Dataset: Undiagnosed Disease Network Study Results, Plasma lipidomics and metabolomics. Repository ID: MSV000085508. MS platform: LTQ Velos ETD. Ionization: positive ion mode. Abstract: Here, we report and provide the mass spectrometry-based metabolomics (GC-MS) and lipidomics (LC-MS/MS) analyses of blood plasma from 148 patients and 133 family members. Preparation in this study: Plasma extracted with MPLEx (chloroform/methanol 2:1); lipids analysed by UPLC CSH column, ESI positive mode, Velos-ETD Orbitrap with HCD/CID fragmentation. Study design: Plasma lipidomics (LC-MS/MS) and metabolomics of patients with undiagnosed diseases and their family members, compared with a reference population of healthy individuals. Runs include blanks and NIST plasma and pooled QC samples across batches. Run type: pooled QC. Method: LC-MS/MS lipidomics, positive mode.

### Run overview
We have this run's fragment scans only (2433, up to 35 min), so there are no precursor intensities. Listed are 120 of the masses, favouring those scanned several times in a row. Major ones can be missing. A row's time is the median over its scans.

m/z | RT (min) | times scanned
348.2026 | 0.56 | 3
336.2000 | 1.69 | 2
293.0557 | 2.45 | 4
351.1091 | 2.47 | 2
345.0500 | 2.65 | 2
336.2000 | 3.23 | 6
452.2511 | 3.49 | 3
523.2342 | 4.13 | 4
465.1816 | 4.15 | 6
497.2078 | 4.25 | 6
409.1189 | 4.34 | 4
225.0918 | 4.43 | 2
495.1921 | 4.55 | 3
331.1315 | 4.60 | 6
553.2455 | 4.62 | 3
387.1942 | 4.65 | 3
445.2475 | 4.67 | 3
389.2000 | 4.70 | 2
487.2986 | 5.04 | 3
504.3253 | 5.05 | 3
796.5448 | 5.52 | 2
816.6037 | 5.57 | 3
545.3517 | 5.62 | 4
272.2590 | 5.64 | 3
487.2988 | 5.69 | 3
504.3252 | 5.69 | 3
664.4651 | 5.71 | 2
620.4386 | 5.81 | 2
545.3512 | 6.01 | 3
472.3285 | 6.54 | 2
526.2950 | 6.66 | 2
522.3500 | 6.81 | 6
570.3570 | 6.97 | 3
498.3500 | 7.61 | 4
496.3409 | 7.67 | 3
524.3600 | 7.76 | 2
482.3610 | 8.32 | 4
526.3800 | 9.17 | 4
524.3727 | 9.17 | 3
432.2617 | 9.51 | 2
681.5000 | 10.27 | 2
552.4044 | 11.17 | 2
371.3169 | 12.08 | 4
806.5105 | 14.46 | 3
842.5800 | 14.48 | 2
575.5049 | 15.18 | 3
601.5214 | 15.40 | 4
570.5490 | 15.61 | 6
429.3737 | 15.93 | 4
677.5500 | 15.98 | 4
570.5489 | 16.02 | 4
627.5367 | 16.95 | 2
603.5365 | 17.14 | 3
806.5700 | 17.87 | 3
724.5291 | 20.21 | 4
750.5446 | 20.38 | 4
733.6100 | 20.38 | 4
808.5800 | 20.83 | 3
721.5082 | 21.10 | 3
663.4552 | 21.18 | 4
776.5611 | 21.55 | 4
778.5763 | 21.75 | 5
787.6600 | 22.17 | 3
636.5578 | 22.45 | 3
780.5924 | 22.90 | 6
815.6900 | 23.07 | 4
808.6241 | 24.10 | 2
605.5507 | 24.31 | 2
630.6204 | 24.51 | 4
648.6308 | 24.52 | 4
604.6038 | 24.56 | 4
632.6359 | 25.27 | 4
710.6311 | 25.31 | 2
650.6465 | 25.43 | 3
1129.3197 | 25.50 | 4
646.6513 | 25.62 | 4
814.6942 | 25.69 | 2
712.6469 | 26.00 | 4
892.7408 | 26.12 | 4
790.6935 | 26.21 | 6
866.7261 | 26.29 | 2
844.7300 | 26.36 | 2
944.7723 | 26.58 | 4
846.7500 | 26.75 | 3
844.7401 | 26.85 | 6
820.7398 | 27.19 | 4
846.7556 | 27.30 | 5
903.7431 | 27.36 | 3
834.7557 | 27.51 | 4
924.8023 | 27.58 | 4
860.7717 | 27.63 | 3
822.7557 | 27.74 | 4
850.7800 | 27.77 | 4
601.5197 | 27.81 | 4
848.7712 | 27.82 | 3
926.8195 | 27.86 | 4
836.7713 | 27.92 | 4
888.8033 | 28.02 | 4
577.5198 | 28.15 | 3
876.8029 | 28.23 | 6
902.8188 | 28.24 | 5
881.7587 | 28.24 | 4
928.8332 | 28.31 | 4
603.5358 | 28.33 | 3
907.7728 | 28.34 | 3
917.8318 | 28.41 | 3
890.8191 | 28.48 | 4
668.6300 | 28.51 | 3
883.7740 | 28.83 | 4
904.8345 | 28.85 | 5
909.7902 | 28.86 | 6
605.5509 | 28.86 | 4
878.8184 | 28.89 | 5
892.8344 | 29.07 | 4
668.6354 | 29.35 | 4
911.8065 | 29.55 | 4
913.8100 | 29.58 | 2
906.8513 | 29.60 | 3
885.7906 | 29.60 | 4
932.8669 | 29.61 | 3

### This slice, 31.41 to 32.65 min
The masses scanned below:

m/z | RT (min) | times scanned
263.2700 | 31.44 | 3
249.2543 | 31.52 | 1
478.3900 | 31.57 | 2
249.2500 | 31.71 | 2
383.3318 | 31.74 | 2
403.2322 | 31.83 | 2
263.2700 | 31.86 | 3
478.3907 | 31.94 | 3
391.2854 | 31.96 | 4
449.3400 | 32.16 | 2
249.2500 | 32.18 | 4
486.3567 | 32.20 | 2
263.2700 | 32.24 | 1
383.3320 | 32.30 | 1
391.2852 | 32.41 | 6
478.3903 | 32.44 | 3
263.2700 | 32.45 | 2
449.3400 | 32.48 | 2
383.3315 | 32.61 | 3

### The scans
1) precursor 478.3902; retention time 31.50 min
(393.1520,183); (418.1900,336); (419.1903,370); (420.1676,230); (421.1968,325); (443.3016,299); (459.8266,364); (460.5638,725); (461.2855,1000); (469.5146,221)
Tentative composition C29H52NO4+. This scan alone may not settle the call.

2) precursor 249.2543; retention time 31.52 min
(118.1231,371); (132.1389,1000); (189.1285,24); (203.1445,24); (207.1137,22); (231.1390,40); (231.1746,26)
Fragments with one fitting formula: 132.1389 C7H18NO+, 118.1231 C6H16NO+.

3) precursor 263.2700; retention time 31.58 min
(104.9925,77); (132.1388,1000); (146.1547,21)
Tentative composition C14H35N2O2+. Confidence 0.74.
Annotated peaks:
132.1388 = C7H18NO+

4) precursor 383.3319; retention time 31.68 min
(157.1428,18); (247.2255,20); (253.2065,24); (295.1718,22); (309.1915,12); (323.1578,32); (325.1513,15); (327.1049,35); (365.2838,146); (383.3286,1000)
Not annotated.

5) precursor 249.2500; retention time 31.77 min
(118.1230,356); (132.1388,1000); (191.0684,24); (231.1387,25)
No annotation.

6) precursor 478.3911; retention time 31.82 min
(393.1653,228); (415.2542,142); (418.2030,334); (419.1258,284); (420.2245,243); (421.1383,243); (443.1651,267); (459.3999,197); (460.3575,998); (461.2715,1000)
Tentative composition C29H52NO4+. This scan alone may not settle the call.

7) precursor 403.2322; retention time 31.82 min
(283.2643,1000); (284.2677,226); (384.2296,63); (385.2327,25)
Tentative composition C20H35O8+. This scan alone may not settle the call. Confidence 0.66.

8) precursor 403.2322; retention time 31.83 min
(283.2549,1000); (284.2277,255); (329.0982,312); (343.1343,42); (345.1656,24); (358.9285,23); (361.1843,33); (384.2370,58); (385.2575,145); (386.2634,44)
Tentative composition C20H35O8+. This scan alone may not settle the call. Some main peaks are unassigned, so the spectrum may be mixed.

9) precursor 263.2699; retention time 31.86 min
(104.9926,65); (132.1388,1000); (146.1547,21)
Tentative composition C14H35N2O2+. Confidence 0.74.
Annotated peaks:
132.1388 = C7H18NO+

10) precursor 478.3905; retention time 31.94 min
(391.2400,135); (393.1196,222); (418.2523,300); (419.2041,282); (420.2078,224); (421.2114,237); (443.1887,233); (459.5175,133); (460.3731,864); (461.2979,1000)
Tentative composition C29H52NO4+.

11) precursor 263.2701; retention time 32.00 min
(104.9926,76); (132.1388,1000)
Tentative composition C14H35N2O2+. Confidence 0.74.
Annotated peaks:
132.1388 = C7H18NO+

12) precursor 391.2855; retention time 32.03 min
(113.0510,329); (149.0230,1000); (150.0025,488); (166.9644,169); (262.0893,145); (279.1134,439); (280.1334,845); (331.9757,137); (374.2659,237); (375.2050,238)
Tentative composition C24H39O4+. Some main peaks are unassigned, so the spectrum may be mixed.

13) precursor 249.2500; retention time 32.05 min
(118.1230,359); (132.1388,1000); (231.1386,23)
No confident match or formula.

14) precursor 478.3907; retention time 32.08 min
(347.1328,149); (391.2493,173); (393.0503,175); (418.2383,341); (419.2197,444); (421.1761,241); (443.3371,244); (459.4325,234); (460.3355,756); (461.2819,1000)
Tentative composition C29H52NO4+. This scan alone may not settle the call.

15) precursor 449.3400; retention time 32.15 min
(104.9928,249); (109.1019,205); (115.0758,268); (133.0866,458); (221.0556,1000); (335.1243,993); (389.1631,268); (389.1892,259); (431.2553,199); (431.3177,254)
Tentative composition C26H45N2O4+. This scan alone may not settle the call.

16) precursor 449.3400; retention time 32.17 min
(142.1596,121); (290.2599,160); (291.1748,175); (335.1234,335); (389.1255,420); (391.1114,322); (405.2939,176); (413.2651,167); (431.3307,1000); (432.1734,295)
Tentative composition C26H45N2O4+. This scan alone may not settle the call.

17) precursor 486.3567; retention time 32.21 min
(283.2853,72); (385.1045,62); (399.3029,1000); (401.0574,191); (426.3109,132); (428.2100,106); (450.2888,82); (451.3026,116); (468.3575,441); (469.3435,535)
Tentative composition C30H48NO4+. This scan alone may not settle the call.

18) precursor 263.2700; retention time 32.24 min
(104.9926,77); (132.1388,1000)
Tentative composition C14H35N2O2+. Confidence 0.74.
Annotated peaks:
132.1388 = C7H18NO+

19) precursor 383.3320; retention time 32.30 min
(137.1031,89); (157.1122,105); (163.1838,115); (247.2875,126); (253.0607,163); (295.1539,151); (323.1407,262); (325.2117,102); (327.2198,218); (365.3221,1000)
Tentative composition C27H43O+.

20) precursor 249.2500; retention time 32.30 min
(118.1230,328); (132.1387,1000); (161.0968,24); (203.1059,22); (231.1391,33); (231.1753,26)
No confident match or formula.

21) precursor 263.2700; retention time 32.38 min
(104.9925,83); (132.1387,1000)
Tentative composition C14H35N2O2+. Confidence 0.74.
Annotated peaks:
132.1387 = C7H18NO+

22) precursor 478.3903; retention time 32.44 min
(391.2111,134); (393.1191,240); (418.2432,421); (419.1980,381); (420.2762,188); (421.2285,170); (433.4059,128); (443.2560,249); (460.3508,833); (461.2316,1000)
Tentative composition C29H52NO4+.

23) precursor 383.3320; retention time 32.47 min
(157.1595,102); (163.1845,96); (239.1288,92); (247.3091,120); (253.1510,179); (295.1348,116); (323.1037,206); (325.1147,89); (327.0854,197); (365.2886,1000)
Tentative composition C27H43O+. This scan alone may not settle the call.

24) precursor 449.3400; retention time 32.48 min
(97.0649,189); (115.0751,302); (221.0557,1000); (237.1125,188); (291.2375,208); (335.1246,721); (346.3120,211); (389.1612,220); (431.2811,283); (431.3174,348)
Tentative composition C26H45N2O4+. This scan alone may not settle the call.

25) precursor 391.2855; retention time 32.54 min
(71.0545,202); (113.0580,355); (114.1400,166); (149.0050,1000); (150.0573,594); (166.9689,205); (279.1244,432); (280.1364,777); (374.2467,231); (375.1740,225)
Tentative composition C24H39O4+. Some main peaks are unassigned, so the spectrum may be mixed.

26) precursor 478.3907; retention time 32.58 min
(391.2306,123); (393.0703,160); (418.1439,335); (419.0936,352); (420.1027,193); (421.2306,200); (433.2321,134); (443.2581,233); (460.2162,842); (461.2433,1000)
Tentative composition C29H52NO4+. This scan alone may not settle the call.

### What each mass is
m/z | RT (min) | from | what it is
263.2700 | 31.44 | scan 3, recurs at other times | tentatively C14H35N2O2+ (perhaps background, or a peak's tail)
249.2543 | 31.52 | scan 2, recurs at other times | unknown (perhaps background, or a peak's tail)
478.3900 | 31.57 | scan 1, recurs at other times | tentatively C29H52NO4+ (perhaps background, or a peak's tail)
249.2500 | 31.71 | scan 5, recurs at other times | unknown (perhaps background, or a peak's tail)
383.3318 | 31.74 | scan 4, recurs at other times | unknown (perhaps background, or a peak's tail)
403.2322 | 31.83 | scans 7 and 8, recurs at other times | tentatively C20H35O8+ (perhaps background, or a peak's tail)
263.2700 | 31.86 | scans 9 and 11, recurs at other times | tentatively C14H35N2O2+ (perhaps background, or a peak's tail)
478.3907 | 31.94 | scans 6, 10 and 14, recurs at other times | tentatively C29H52NO4+ (perhaps background, or a peak's tail)
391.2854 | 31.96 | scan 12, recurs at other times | tentatively C24H39O4+ (the spectrum may be mixed) (perhaps background, or a peak's tail)
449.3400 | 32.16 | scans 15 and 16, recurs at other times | tentatively C26H45N2O4+ (perhaps background, or a peak's tail)
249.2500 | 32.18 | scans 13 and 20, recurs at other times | unknown (perhaps background, or a peak's tail)
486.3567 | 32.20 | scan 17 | tentatively C30H48NO4+
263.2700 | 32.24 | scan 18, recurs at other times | tentatively C14H35N2O2+ (perhaps background, or a peak's tail)
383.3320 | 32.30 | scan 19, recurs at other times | tentatively C27H43O+ (perhaps background, or a peak's tail)
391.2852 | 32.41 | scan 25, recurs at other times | tentatively C24H39O4+ (the spectrum may be mixed) (perhaps background, or a peak's tail)
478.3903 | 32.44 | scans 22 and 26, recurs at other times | tentatively C29H52NO4+ (perhaps background, or a peak's tail)
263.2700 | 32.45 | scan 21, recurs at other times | tentatively C14H35N2O2+ (perhaps background, or a peak's tail)
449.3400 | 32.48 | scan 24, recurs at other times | tentatively C26H45N2O4+ (perhaps background, or a peak's tail)
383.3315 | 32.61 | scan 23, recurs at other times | tentatively C27H43O+ (perhaps background, or a peak's tail)